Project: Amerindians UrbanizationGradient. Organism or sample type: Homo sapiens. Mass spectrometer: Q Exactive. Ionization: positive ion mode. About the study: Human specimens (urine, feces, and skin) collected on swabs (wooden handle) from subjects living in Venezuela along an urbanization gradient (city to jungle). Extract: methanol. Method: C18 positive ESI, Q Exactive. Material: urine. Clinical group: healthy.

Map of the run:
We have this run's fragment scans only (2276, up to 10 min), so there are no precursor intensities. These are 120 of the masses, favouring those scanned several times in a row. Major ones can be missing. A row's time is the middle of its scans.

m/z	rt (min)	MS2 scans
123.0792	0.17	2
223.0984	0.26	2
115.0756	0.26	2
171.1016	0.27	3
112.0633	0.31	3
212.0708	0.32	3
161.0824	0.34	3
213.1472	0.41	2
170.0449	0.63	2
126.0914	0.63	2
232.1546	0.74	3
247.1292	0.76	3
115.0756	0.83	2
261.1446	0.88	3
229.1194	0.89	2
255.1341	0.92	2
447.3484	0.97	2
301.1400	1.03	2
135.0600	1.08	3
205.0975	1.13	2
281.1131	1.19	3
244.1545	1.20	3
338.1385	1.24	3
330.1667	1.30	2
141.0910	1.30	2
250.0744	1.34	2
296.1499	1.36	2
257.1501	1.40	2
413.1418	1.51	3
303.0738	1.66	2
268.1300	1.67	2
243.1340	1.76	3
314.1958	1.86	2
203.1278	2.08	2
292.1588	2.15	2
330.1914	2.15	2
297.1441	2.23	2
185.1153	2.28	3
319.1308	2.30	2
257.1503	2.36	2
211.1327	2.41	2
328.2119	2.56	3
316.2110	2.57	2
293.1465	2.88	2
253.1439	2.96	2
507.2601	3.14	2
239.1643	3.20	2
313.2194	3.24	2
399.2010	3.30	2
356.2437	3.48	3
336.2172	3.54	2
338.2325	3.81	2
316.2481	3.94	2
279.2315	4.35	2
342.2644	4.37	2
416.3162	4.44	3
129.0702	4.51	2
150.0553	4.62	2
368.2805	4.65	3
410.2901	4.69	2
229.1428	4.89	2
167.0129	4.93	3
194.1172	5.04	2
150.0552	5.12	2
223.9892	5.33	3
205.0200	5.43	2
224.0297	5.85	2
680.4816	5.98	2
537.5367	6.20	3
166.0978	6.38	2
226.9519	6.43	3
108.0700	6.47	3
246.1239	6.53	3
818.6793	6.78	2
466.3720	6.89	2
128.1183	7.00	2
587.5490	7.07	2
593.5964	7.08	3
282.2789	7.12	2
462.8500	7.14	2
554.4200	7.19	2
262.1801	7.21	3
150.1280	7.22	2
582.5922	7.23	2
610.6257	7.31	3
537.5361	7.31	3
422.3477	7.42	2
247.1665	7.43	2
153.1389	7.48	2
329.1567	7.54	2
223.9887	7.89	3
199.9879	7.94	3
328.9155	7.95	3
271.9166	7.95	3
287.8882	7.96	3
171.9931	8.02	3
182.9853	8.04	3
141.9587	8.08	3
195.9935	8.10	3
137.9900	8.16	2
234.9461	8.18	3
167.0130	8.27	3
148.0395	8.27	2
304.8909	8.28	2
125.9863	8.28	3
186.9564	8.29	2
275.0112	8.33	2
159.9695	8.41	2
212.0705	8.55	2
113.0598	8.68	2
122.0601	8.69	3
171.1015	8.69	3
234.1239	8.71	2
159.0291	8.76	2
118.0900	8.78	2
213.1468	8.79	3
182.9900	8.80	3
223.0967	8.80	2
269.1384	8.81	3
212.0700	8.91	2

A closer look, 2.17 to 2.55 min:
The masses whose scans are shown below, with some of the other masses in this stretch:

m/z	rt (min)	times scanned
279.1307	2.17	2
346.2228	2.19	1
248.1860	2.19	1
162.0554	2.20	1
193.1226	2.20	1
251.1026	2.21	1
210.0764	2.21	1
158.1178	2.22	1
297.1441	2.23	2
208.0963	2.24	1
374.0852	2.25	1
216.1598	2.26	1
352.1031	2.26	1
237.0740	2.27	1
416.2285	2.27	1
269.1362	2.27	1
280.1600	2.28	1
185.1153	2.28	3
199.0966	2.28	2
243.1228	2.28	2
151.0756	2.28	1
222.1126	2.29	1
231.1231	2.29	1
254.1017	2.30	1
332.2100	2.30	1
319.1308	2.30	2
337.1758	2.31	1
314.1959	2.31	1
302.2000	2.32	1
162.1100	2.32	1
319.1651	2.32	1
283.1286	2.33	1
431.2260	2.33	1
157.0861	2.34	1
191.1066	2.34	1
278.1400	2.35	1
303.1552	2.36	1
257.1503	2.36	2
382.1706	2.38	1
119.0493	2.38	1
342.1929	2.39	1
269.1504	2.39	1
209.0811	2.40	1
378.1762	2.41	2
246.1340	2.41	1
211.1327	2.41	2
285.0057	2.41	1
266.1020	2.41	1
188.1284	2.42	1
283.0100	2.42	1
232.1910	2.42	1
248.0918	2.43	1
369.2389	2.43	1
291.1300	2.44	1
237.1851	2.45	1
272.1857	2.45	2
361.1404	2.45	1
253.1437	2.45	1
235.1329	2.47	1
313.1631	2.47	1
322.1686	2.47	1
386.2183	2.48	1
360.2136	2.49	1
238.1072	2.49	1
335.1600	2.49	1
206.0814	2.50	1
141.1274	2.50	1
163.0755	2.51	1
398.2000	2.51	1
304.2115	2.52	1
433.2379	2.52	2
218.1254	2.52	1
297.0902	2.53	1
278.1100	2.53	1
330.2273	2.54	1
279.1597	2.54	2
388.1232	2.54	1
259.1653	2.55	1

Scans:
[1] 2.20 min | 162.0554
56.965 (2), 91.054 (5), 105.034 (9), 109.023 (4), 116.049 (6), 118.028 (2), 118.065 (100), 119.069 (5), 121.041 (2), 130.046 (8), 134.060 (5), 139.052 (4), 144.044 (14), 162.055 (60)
C9H7NO2, seen as [M+H]+. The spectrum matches Indole-3-carboxylic acid, O=C(O)c1c[nH]c2ccccc12 (MSI level 2). Belongs to Organoheterocyclic compounds / Indoles and derivatives.
Annotated peaks: m/z 91.054 C7H7+ (C2HNO2 lost); m/z 116.049 C8H6N+ (CH2O2 lost); m/z 118.065 C8H8N+ (CO2 lost); m/z 134.060 C8H8NO+ (CO lost); m/z 144.044 C9H6NO+ (H2O lost); m/z 162.055 precursor

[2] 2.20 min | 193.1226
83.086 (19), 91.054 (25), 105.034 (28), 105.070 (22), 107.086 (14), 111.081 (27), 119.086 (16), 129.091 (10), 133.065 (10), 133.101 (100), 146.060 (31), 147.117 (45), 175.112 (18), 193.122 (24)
The ion is C12H17O2+. (p = 1.00).
Annotated peaks: m/z 83.086 C6H11+; m/z 91.054 C7H7+; m/z 105.034 C7H5O+ (C5H12O lost); m/z 105.070 C8H9+ (C4H8O2 lost); m/z 107.086 C8H11+ (C4H6O2 lost); m/z 111.081 C7H11O+ (C5H6O lost); m/z 119.086 C9H11+ (C3H6O2 lost); m/z 129.091 C7H13O2+ (C5H4 lost); m/z 133.065 C9H9O+ (C3H8O lost); m/z 133.101 C10H13+ (C2H4O2 lost); m/z 147.117 C11H15+ (CH2O2 lost); m/z 175.112 C12H15O+ (H2O lost); m/z 193.122 precursor
Structure candidates, most likely first: 27% Jasmonic acid, CCC=CCC1C(=O)CCC1CC(=O)O as [M+H-H2O]+; 8% CC1(C)C2CC=C(C=CC(=O)O)C1C2 as [M+H]+; 65% other

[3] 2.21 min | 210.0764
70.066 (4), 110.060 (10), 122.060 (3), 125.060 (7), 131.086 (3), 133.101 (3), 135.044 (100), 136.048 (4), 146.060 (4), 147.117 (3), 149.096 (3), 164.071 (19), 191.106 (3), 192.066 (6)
Ion C10H12NO4+, likely [M+H]+ of C10H11NO4; structure open. (p = 0.95).
Annotated peaks: m/z 70.066 C4H8N+; m/z 110.060 C6H8NO+; m/z 125.060 C7H9O2+ (C3H3NO2 lost); m/z 135.044 C8H7O2+ (C2H5NO2 lost); m/z 164.071 C9H10NO2+ (CH2O2 lost); m/z 192.066 C10H10NO3+ (H2O lost)

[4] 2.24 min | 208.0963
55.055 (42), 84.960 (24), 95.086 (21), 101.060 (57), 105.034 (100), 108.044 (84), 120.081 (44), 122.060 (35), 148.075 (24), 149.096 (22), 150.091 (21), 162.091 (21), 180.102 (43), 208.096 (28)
The ion is C11H14NO3+. (p = 0.97).
Annotated peaks: m/z 55.055 C4H7+; m/z 95.086 C7H11+; m/z 101.060 C5H9O2+; m/z 105.034 C7H5O+; m/z 108.044 C6H6NO+; m/z 120.081 C8H10N+ (C3H4O3 lost); m/z 122.060 C7H8NO+ (C4H6O2 lost); m/z 148.075 C9H10NO+ (C2H4O2 lost); m/z 149.096 C10H13O+ (CHNO2 lost); m/z 150.091 C9H12NO+ (C2H2O2 lost); m/z 162.091 C10H12NO+ (CH2O2 lost); m/z 180.102 C10H14NO2+ (CO lost); m/z 208.096 precursor

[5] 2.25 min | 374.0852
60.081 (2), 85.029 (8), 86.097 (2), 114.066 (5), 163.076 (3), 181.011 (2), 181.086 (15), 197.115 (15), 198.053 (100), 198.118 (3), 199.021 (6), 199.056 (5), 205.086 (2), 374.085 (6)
Ion C16H17NNaO8+, likely [M+Na]+ of C16H17NO8; structure open. Another ion of the same compound would help confirm this. (p = 0.93).
Annotated peaks: m/z 85.029 C4H5O2+; m/z 181.086 C10H13O3+; m/z 198.053 C10H9NNaO2+; m/z 199.021 C6H8NaO6+; m/z 374.085 precursor

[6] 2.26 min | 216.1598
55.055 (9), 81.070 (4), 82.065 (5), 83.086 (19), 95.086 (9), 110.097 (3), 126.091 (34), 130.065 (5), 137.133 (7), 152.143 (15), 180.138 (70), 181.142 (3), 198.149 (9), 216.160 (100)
The ion is C11H22NO3+. (p = 1.00).
Annotated peaks: m/z 55.055 C4H7+; m/z 81.070 C6H9+; m/z 82.065 C5H8N+; m/z 83.086 C6H11+; m/z 95.086 C7H11+; m/z 126.091 C7H12NO+ (C4H10O2 lost); m/z 137.133 C10H17+ (CH5NO3 lost); m/z 152.143 C10H18N+ (CH2O2 + H2O lost); m/z 180.138 C11H18NO+ (2 H2O lost); m/z 198.149 C11H20NO2+ (H2O lost); m/z 216.160 precursor

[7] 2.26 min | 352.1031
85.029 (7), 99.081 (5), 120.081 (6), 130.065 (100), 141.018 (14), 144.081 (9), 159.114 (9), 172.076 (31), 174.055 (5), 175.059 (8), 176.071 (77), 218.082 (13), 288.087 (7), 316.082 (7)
Elutes with scan 5, and the two masses fit one molecule, C16H17NO8, as [M+Na]+ there and [M+H]+ here. That would make the ion C16H18NO8+.
Annotated peaks: m/z 85.029 C4H5O2+; m/z 99.081 C6H11O+; m/z 120.081 C8H10N+; m/z 130.065 C9H8N+; m/z 141.018 C6H5O4+; m/z 144.081 C10H10N+; m/z 172.076 C11H10NO+; m/z 174.055 C10H8NO2+; m/z 176.071 C10H10NO2+; m/z 218.082 C12H12NO3+; m/z 288.087 C15H14NO5+ (CH2O2 + H2O lost); m/z 316.082 C16H14NO6+ (2 H2O lost)

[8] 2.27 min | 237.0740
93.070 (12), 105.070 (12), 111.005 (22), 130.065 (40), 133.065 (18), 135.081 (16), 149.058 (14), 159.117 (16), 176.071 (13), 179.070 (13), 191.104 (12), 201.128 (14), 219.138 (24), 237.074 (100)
Ion formula probably C10H14NaO5+. (p = 0.55).
Annotated peaks: m/z 93.070 C7H9+; m/z 105.070 C8H9+; m/z 111.005 C3H4NaO3+; m/z 133.065 C9H9O+; m/z 135.081 C9H11O+; m/z 149.058 C7H10NaO2+ (C3H4O3 lost); m/z 179.070 C10H11O3+; m/z 237.074 precursor

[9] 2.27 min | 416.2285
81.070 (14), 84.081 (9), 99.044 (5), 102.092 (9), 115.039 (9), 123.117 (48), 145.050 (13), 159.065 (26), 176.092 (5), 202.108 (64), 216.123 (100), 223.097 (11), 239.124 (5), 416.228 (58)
Ion C20H34NO8+, likely [M+H]+ of C20H33NO8; structure open. (p = 0.94).
Annotated peaks: m/z 81.070 C6H9+; m/z 84.081 C5H10N+; m/z 99.044 C5H7O2+; m/z 102.092 C5H12NO+; m/z 115.039 C5H7O3+; m/z 123.117 C9H15+; m/z 145.050 C6H9O4+; m/z 159.065 C7H11O4+; m/z 176.092 C7H14NO4+; m/z 202.108 C9H16NO4+; m/z 216.123 C10H18NO4+; m/z 223.097 C12H15O4+; m/z 416.228 precursor

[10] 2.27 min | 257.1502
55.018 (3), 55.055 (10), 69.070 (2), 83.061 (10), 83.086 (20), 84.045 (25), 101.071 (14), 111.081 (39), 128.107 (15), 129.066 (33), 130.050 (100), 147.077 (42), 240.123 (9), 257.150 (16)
The ion is C12H21N2O4+. (p = 1.00). Class: Carboxylic acids and derivatives.
Annotated peaks: m/z 55.055 C4H7+; m/z 83.061 C4H7N2+; m/z 83.086 C6H11+; m/z 84.045 C4H6NO+; m/z 101.071 C4H9N2O+; m/z 111.081 C7H11O+; m/z 128.107 C7H14NO+; m/z 129.066 C5H9N2O2+; m/z 130.050 C5H8NO3+; m/z 147.077 C5H11N2O3+; m/z 240.123 C12H18NO4+ (NH3 lost); m/z 257.150 precursor

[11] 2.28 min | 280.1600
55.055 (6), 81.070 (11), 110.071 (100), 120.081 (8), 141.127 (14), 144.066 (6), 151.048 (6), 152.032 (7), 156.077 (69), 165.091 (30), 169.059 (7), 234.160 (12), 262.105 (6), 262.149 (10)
Small ions: 110.071 C5H8N3+, 55.055 C4H7+. Often a marker: 110.071 (histidine immonium); isomers are possible.

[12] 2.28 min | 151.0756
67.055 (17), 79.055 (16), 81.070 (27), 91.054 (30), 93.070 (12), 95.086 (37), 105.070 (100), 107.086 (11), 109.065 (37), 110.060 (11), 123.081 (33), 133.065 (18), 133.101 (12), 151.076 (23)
The ion is C9H11O2+. (p = 1.00).
Annotated peaks: m/z 67.055 C5H7+ (C4H4O2 lost); m/z 79.055 C6H7+ (C3H4O2 lost); m/z 81.070 C6H9+ (C3H2O2 lost); m/z 91.054 C7H7+ (C2H4O2 lost); m/z 93.070 C7H9+ (C2H2O2 lost); m/z 95.086 C7H11+ (C2O2 lost); m/z 105.070 C8H9+ (CH2O2 lost); m/z 107.086 C8H11+ (CO2 lost); m/z 109.065 C7H9O+ (C2H2O lost); m/z 123.081 C8H11O+ (CO lost); m/z 133.065 C9H9O+ (H2O lost); m/z 151.076 precursor

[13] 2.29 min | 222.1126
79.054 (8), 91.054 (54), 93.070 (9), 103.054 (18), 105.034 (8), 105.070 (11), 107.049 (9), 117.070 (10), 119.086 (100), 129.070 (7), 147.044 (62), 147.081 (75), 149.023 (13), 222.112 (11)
The ion is C12H16NO3+. (p = 1.00). Class: Carboxylic acids and derivatives.
Annotated peaks: m/z 79.054 C6H7+; m/z 91.054 C7H7+; m/z 93.070 C7H9+; m/z 103.054 C8H7+; m/z 105.034 C7H5O+; m/z 105.070 C8H9+; m/z 107.049 C7H7O+; m/z 117.070 C9H9+; m/z 119.086 C9H11+; m/z 129.070 C10H9+ (C2H7NO3 lost); m/z 147.044 C9H7O2+ (C3H9NO lost); m/z 147.081 C10H11O+ (C2H5NO2 lost); m/z 149.023 C8H5O3+ (C4H11N lost); m/z 222.112 precursor

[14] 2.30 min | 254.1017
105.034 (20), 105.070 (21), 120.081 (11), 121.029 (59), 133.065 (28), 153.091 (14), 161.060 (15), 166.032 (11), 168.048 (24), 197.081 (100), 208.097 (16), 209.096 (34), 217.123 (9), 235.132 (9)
Ion C12H16NO5+, likely [M+H]+ of C12H15NO5; structure open. (p = 0.93).
Annotated peaks: m/z 105.034 C7H5O+; m/z 105.070 C8H9+; m/z 120.081 C8H10N+; m/z 121.029 C7H5O2+; m/z 133.065 C9H9O+; m/z 153.091 C9H13O2+; m/z 161.060 C10H9O2+ (C2H7NO3 lost); m/z 197.081 C10H13O4+ (C2H3NO lost); m/z 208.097 C11H14NO3+ (CH2O2 lost)

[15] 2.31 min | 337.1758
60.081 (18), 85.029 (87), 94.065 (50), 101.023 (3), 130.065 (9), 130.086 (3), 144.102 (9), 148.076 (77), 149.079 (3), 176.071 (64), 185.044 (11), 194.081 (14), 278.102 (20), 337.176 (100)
Ion C17H25N2O5+, likely [M+H]+ of C17H24N2O5; structure open. (p = 0.90).
Annotated peaks: m/z 60.081 C3H10N+; m/z 85.029 C4H5O2+; m/z 94.065 C6H8N+; m/z 130.065 C9H8N+; m/z 144.102 C7H14NO2+; m/z 148.076 C9H10NO+; m/z 176.071 C10H10NO2+; m/z 185.044 C8H9O5+; m/z 194.081 C10H12NO3+; m/z 278.102 C14H16NO5+ (C3H9N lost); m/z 337.176 precursor
Structure candidates for C17H24N2O5 [M+H]+, most likely first: 22% C[N+](C)(C)CC(CC(=O)[O-])OC(=O)CCC(=O)Nc1ccccc1 (in silico); 78% other

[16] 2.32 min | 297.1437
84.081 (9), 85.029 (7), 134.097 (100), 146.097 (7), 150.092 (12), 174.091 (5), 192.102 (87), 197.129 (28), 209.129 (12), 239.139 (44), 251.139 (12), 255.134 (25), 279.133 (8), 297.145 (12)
Ion C14H21N2O5+, likely [M+H]+ of C14H20N2O5; structure open. (p = 0.98). Class: Carboxylic acids and derivatives.
Annotated peaks: m/z 84.081 C5H10N+; m/z 85.029 C4H5O2+; m/z 134.097 C9H12N+; m/z 146.097 C10H12N+; m/z 150.092 C9H12NO+; m/z 174.091 C11H12NO+; m/z 192.102 C11H14NO2+; m/z 197.129 C10H17N2O2+; m/z 209.129 C11H17N2O2+ (C3H4O3 lost); m/z 239.139 C12H19N2O3+ (C2H2O2 lost); m/z 251.139 C13H19N2O3+ (CH2O2 lost); m/z 255.134 C12H19N2O4+ (C2H2O lost); m/z 279.133 C14H19N2O4+ (H2O lost); m/z 297.145 precursor
Structure candidates for C14H20N2O5 [M+H]+, most likely first: 11% CC(=O)NC(CCCCn1cccc1C(=O)CO)C(=O)O (in silico); 3% CC(=O)NC(CCCCn1c(C=O)ccc1CO)C(=O)O (in silico); 86% other

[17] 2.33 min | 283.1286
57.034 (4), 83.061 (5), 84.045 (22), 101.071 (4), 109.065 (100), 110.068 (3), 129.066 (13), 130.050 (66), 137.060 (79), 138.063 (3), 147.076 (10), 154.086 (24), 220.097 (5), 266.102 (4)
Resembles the [M+H]+ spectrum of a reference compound (CC=CC=CC(=O)NC(CCC(N)=O)C(=O)O, m/z 241.1183); the precursor differs by +C2H2O. (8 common, 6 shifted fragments) That gives C13H18N2O5 ([M+H]+). Treat the relationship as a lead only.
Annotated peaks: m/z 57.034 C3H5O+; m/z 83.061 C4H7N2+; m/z 84.045 C4H6NO+; m/z 101.071 C4H9N2O+; m/z 109.065 C7H9O+; m/z 129.066 C5H9N2O2+; m/z 130.050 C5H8NO3+; m/z 137.060 C8H9O2+; m/z 147.076 C5H11N2O3+; m/z 154.086 C8H12NO2+; m/z 266.102 C13H16NO5+ (NH3 lost)

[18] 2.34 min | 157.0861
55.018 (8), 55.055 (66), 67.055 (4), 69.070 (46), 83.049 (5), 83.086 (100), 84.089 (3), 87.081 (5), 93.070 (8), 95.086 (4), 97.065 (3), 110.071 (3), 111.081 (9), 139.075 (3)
The ion is C8H13O3+. (p = 1.00).
Annotated peaks: m/z 55.018 C3H3O+; m/z 55.055 C4H7+; m/z 69.070 C5H9+ (C3H4O3 lost); m/z 83.049 C5H7O+ (C3H6O2 lost); m/z 83.086 C6H11+ (C2H2O3 lost); m/z 87.081 C5H11O+ (C3H2O2 lost); m/z 93.070 C7H9+ (CH2O2 + H2O lost); m/z 111.081 C7H11O+ (CH2O2 lost)

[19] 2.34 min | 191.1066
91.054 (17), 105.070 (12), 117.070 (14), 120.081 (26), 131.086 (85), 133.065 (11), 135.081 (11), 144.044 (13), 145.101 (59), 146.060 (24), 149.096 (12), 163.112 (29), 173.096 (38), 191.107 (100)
The ion is best explained as C12H15O2+.
Annotated peaks: m/z 91.054 C7H7+; m/z 105.070 C8H9+ (C4H6O2 lost); m/z 117.070 C9H9+ (C3H6O2 lost); m/z 131.086 C10H11+ (C2H4O2 lost); m/z 133.065 C9H9O+ (C3H6O lost); m/z 135.081 C9H11O+ (C3H4O lost); m/z 145.101 C11H13+ (CH2O2 lost); m/z 149.096 C10H13O+ (C2H2O lost); m/z 163.112 C11H15O+ (CO lost); m/z 173.096 C12H13O+ (H2O lost); m/z 191.107 precursor

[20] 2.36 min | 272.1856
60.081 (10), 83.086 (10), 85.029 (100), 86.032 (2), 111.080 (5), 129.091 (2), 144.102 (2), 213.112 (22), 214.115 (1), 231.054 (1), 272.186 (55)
[M+H]+ of CAR 7:1, C14H25NO4 (rule-based lipid annotation).
Annotated peaks: m/z 60.081 C3H10N+; m/z 83.086 C6H11+; m/z 85.029 C4H5O2+; m/z 111.080 C7H11O+; m/z 213.112 C11H17O4+ (C3H9N lost); m/z 272.186 precursor

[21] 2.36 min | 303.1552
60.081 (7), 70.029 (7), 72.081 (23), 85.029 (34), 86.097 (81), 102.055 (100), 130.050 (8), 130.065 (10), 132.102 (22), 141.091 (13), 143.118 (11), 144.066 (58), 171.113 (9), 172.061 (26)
Ion C13H23N2O6+, likely [M+H]+ of C13H22N2O6; structure open. (p = 0.87). Class: Carboxylic acids and derivatives.
Annotated peaks: m/z 60.081 C3H10N+; m/z 70.029 C3H4NO+; m/z 72.081 C4H10N+; m/z 85.029 C4H5O2+; m/z 86.097 C5H12N+; m/z 102.055 C4H8NO2+; m/z 130.050 C5H8NO3+; m/z 130.065 C9H8N+; m/z 132.102 C6H14NO2+; m/z 141.091 C8H13O2+; m/z 143.118 C7H15N2O+; m/z 144.066 C6H10NO3+; m/z 171.113 C8H15N2O2+; m/z 172.061 C7H10NO4+

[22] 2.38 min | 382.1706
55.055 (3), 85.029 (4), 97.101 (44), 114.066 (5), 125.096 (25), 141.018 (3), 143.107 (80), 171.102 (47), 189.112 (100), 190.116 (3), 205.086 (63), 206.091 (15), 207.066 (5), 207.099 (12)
Ion C15H28NO10+, likely [M+NH4]+ of C15H24O10; structure open. (p = 0.95).
Annotated peaks: m/z 85.029 C4H5O2+; m/z 97.101 C7H13+; m/z 125.096 C8H13O+; m/z 143.107 C8H15O2+; m/z 171.102 C9H15O3+; m/z 189.112 C9H17O4+; m/z 205.086 C12H13O3+; m/z 207.066 C11H11O4+

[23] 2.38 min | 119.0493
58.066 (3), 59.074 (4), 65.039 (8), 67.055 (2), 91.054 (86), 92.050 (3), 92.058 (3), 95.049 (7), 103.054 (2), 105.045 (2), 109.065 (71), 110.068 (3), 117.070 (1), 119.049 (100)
The ion is C8H7O+. (p = 1.00).
Annotated peaks: m/z 65.039 C5H5+ (C3H2O lost); m/z 91.054 C7H7+ (CO lost); m/z 119.049 precursor

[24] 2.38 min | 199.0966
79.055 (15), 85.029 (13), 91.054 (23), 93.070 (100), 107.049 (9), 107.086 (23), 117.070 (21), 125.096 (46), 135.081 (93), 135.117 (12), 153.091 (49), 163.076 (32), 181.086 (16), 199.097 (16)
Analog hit: Alyxialactone | CC1C(O)CC2C(CO)C(=O)OCC12 | [M+H]+ | delta -2.0157 | -H2. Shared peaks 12, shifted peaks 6. Formula C10H14O4, [M+H]+. The scaffold is a hypothesis.
Annotated peaks: m/z 79.055 C6H7+; m/z 91.054 C7H7+; m/z 93.070 C7H9+; m/z 107.049 C7H7O+ (C3H8O3 lost); m/z 107.086 C8H11+ (C2H4O4 lost); m/z 117.070 C9H9+; m/z 125.096 C8H13O+ (C2H2O3 lost); m/z 135.081 C9H11O+ (CH2O2 + H2O lost); m/z 153.091 C9H13O2+ (CH2O2 lost); m/z 163.076 C10H11O2+ (2 H2O lost); m/z 181.086 C10H13O3+ (H2O lost); m/z 199.097 precursor

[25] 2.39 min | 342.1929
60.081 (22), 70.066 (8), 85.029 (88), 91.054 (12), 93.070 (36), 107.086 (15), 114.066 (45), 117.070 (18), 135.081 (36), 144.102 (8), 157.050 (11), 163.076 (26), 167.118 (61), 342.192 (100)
acylcarnitine; CAR 10:3;O2; C17H27NO6; [M+H]+.
Annotated peaks: m/z 60.081 C3H10N+; m/z 70.066 C4H8N+; m/z 85.029 C4H5O2+; m/z 91.054 C7H7+; m/z 93.070 C7H9+; m/z 107.086 C8H11+; m/z 117.070 C9H9+; m/z 135.081 C9H11O+; m/z 144.102 C7H14NO2+; m/z 157.050 C7H9O4+; m/z 163.076 C10H11O2+; m/z 342.192 precursor

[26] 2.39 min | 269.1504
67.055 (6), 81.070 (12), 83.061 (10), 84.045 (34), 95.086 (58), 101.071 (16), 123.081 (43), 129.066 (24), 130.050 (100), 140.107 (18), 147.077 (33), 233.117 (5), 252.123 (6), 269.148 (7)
Ion C13H21N2O4+, likely [M+H]+ of C13H20N2O4; structure open. (p = 0.75). Class: Carboxylic acids and derivatives.
Annotated peaks: m/z 67.055 C5H7+; m/z 81.070 C6H9+; m/z 83.061 C4H7N2+; m/z 84.045 C4H6NO+; m/z 95.086 C7H11+; m/z 101.071 C4H9N2O+; m/z 123.081 C8H11O+; m/z 129.066 C5H9N2O2+; m/z 130.050 C5H8NO3+; m/z 140.107 C8H14NO+; m/z 147.077 C5H11N2O3+; m/z 252.123 C13H18NO4+ (NH3 lost); m/z 269.148 precursor

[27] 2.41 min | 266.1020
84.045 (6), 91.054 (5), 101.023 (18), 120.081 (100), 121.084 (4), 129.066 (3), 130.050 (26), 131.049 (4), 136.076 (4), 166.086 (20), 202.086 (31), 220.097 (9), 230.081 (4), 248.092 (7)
Likely N-succinyl-phenylalanine, O=C(O)CCC(=O)NC(Cc1ccccc1)C(=O)O (C13H15NO5, [M+H]+). (p = 0.73). Class: Carboxylic acids and derivatives.
Annotated peaks: m/z 84.045 C4H6NO+; m/z 91.054 C7H7+ benzyl/tropylium; m/z 101.023 C4H5O3+ from *C(=O)CCC(=O)O; m/z 120.081 C8H10N+ phenylalanine immonium; m/z 130.050 C5H8NO3+; m/z 166.086 C9H12NO2+ from *NC(Cc1ccccc1)C(=O)O; m/z 202.086 C12H12NO2+ (CH2O2 + H2O lost); m/z 220.097 C12H14NO3+ (CH2O2 lost); m/z 248.092 C13H14NO4+ (H2O lost)
Structure candidates for C13H15NO5 [M+H]+, most likely first: 73% N-succinyl-phenylalanine, O=C(O)CCC(=O)NC(Cc1ccccc1)C(=O)O; 27% other

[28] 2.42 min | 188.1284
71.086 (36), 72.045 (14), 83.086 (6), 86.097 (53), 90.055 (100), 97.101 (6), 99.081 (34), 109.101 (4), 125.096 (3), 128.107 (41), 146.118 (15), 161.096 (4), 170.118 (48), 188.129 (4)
Ion C9H18NO3+, likely [M+H]+ of C9H17NO3; structure open. (p = 0.97). Class: Carboxylic acids and derivatives.
Annotated peaks: m/z 71.086 C5H11+; m/z 72.045 C3H6NO+; m/z 83.086 C6H11+; m/z 86.097 C5H12N+; m/z 90.055 C3H8NO2+ (C6H10O lost); m/z 97.101 C7H13+ (C2H5NO3 lost); m/z 99.081 C6H11O+ (C3H7NO2 lost); m/z 128.107 C7H14NO+ (C2H4O2 lost); m/z 146.118 C7H16NO2+ (C2H2O lost); m/z 170.118 C9H16NO2+ (H2O lost); m/z 188.129 precursor
Structure candidates for C9H17NO3 [M+H]+, most likely first: 7% 2-(hexanoylamino)propanoic acid, CCCCCC(=O)NC(C)C(=O)O; 5% 3-(hexanoylamino)propanoic acid, CCCCCC(=O)NCCC(=O)O (in silico); 88% other

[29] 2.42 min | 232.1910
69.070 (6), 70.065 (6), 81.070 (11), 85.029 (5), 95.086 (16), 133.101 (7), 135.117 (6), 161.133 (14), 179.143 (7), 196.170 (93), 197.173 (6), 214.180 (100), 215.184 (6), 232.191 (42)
The ion is C12H26NO3+. (p = 0.99).
Annotated peaks: m/z 69.070 C5H9+; m/z 70.065 C4H8N+; m/z 81.070 C6H9+; m/z 85.029 C4H5O2+; m/z 95.086 C7H11+; m/z 133.101 C10H13+; m/z 135.117 C10H15+; m/z 161.133 C12H17+; m/z 179.143 C12H19O+ (2 H2O + NH3 lost); m/z 196.170 C12H22NO+ (2 H2O lost); m/z 214.180 C12H24NO2+ (H2O lost); m/z 232.191 precursor

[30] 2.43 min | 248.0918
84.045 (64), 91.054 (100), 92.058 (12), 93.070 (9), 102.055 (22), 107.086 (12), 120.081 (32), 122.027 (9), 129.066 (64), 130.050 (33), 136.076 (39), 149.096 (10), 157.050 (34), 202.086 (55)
Elutes with scan 27, and together they fit one molecule, C13H15NO5, as [M+H]+ there and [M+H-H2O]+ here. The ion is then C13H14NO4+.
Annotated peaks: m/z 84.045 C4H6NO+; m/z 91.054 C7H7+; m/z 93.070 C7H9+; m/z 102.055 C4H8NO2+; m/z 107.086 C8H11+; m/z 120.081 C8H10N+; m/z 130.050 C5H8NO3+; m/z 136.076 C8H10NO+; m/z 149.096 C10H13O+ (C3HNO3 lost); m/z 157.050 C7H9O4+ (C6H5N lost); m/z 202.086 C12H12NO2+ (CH2O2 lost)
Structure candidates, most likely first: 9% N-succinyl-phenylalanine, O=C(O)CCC(=O)NC(Cc1ccccc1)C(=O)O as [M+H-H2O]+; 7% O=CC=CC(=O)NC(Cc1ccccc1)C(=O)O as [M+H]+ (in silico); 3% 2-(2,5-dihydroxypyrrol-1-yl)-3-phenylpropanoic acid, O=C(O)C(Cc1ccccc1)n1c(O)ccc1O as [M+H]+; 81% other

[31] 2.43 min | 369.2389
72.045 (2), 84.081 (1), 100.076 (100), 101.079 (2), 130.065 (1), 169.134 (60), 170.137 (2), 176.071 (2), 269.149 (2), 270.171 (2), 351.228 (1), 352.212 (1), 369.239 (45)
Ion formula probably C19H33N2O5+. (p = 0.90).
Annotated peaks: m/z 100.076 C5H10NO+; m/z 169.134 C9H17N2O+; m/z 369.239 precursor

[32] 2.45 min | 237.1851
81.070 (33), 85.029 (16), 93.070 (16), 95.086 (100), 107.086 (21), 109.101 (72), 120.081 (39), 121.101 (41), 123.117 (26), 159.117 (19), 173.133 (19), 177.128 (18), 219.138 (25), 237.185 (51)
The ion is best explained as C15H25O2+.
Annotated peaks: m/z 81.070 C6H9+; m/z 85.029 C4H5O2+; m/z 93.070 C7H9+; m/z 95.086 C7H11+; m/z 107.086 C8H11+; m/z 109.101 C8H13+; m/z 121.101 C9H13+; m/z 123.117 C9H15+; m/z 159.117 C12H15+; m/z 173.133 C13H17+; m/z 177.128 C12H17O+ (C3H8O lost); m/z 237.185 precursor

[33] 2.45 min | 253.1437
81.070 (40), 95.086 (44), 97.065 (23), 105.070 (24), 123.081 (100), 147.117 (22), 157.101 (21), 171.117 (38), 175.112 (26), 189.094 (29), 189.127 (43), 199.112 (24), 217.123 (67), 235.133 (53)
The ion is C14H21O4+. (p = 1.00).
Annotated peaks: m/z 81.070 C6H9+; m/z 95.086 C7H11+; m/z 97.065 C6H9O+; m/z 105.070 C8H9+; m/z 123.081 C8H11O+; m/z 147.117 C11H15+; m/z 157.101 C12H13+; m/z 171.117 C13H15+; m/z 175.112 C12H15O+ (C2H6O3 lost); m/z 189.127 C13H17O+ (CH2O2 + H2O lost); m/z 199.112 C14H15O+ (3 H2O lost); m/z 217.123 C14H17O2+ (2 H2O lost); m/z 235.133 C14H19O3+ (H2O lost)

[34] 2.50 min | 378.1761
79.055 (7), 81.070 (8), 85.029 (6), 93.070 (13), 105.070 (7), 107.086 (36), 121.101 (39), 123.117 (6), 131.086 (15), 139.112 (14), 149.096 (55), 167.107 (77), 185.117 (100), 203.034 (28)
Ion C16H28NO9+, likely [M+NH4]+ of C16H24O9; structure open. (p = 0.99).
Annotated peaks: m/z 79.055 C6H7+; m/z 81.070 C6H9+; m/z 85.029 C4H5O2+; m/z 93.070 C7H9+; m/z 105.070 C8H9+; m/z 107.086 C8H11+; m/z 121.101 C9H13+; m/z 123.117 C9H15+; m/z 131.086 C10H11+; m/z 139.112 C9H15O+; m/z 149.096 C10H13O+; m/z 167.107 C10H15O2+; m/z 185.117 C10H17O3+; m/z 203.034 C11H7O4+

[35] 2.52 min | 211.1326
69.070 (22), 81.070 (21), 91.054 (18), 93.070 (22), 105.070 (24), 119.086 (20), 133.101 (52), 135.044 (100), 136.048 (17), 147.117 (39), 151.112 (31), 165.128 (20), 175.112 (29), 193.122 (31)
Ion C12H19O3+, likely [M+H]+ of C12H18O3; structure open. (p = 0.81).
Annotated peaks: m/z 69.070 C5H9+; m/z 81.070 C6H9+; m/z 91.054 C7H7+; m/z 93.070 C7H9+; m/z 105.070 C8H9+; m/z 119.086 C9H11+ (C3H8O3 lost); m/z 133.101 C10H13+ (C2H6O3 lost); m/z 147.117 C11H15+ (CH2O2 + H2O lost); m/z 151.112 C10H15O+ (C2H4O2 lost); m/z 165.128 C11H17O+ (CH2O2 lost); m/z 175.112 C12H15O+ (2 H2O lost); m/z 193.122 C12H17O2+ (H2O lost)
Structure candidates for C12H18O3 [M+H]+, most likely first: 10% Jasmonic acid, CCC=CCC1C(=O)CCC1CC(=O)O; 90% other

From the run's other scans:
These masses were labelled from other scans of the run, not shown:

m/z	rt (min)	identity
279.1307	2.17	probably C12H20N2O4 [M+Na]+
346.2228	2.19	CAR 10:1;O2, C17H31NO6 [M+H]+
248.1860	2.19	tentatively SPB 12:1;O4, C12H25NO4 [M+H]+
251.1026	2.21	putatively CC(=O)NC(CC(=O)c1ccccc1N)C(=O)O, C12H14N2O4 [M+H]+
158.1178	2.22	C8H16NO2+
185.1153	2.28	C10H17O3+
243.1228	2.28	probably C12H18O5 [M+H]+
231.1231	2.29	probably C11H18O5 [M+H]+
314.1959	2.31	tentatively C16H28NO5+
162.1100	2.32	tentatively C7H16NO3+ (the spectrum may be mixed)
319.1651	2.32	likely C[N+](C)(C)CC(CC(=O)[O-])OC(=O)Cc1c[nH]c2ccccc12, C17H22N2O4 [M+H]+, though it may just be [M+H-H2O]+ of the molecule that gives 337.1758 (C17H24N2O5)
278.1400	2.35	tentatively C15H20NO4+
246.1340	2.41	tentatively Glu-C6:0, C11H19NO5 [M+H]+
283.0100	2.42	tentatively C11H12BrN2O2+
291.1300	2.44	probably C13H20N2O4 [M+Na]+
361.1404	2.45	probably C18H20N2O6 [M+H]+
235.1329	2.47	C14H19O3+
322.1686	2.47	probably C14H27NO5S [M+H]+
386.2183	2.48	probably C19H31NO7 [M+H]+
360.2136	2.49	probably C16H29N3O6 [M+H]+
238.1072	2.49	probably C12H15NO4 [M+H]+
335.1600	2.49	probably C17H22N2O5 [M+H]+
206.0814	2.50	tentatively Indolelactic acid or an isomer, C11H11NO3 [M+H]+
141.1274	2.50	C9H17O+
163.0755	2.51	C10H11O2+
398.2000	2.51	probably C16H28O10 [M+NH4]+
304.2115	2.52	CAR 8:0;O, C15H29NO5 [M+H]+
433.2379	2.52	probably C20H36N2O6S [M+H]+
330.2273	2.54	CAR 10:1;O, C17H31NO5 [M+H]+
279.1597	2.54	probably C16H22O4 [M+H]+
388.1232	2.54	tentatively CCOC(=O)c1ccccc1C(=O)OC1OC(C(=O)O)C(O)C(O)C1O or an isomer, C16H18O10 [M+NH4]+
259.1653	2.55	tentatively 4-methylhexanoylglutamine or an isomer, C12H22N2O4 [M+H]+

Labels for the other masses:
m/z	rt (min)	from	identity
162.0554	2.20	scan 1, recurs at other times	putatively Indole-3-carboxylic acid, C9H7NO2 [M+H]+ (perhaps background, or a peak's tail)
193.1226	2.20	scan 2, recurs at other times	C12H17O2+ (perhaps background, or a peak's tail)
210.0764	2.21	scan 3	probably C10H11NO4 [M+H]+
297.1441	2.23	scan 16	probably C14H20N2O5 [M+H]+
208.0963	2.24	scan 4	C11H14NO3+
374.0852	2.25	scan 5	probably C16H17NO8 [M+Na]+
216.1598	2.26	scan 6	C11H22NO3+
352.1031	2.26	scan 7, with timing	probably [M+H]+ of the molecule that gives 374.0852 (C16H17NO8)
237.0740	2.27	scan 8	tentatively C10H14NaO5+
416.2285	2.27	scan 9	probably C20H33NO8 [M+H]+
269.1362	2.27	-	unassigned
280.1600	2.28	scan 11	unassigned
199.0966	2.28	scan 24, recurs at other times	probably C10H14O4 [M+H]+ (perhaps background, or a peak's tail)
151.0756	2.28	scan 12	C9H11O2+
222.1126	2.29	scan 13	C12H16NO3+
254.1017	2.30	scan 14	probably C12H15NO5 [M+H]+
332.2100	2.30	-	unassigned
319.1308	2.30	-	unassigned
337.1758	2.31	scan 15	probably C17H24N2O5 [M+H]+
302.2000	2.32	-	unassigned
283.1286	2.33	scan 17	probably C13H18N2O5 [M+H]+
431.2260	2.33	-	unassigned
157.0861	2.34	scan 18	C8H13O3+
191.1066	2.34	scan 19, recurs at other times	C12H15O2+ (perhaps background, or a peak's tail)
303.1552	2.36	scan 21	probably C13H22N2O6 [M+H]+
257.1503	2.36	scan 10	C12H21N2O4+
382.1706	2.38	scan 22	probably C15H24O10 [M+NH4]+
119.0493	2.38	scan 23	C8H7O+
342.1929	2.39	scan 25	CAR 10:3;O2, C17H27NO6 [M+H]+
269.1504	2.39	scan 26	probably C13H20N2O4 [M+H]+
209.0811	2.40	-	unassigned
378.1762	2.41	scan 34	probably C16H24O9 [M+NH4]+
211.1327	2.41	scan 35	probably C12H18O3 [M+H]+
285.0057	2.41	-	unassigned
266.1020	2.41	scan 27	likely N-succinyl-phenylalanine, C13H15NO5 [M+H]+
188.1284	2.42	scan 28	probably C9H17NO3 [M+H]+
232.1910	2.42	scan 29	C12H26NO3+
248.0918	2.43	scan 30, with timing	probably [M+H-H2O]+ of the molecule that gives 266.1020 (likely N-succinyl-phenylalanine)
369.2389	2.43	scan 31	tentatively C19H33N2O5+
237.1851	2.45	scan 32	C15H25O2+
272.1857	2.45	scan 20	CAR 7:1, C14H25NO4 [M+H]+
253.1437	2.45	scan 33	C14H21O4+
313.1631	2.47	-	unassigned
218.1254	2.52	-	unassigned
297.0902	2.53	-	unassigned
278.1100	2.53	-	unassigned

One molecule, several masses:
- At 2.25 min, 2 masses probably come from one molecule, C16H17NO8: 374.0852 [M+Na]+ and 352.1031 [M+H]+.
- At 2.41 min, 2 masses probably come from one molecule, likely N-succinyl-phenylalanine (C13H15NO5): 266.1020 [M+H]+ and 248.0918 [M+H-H2O]+.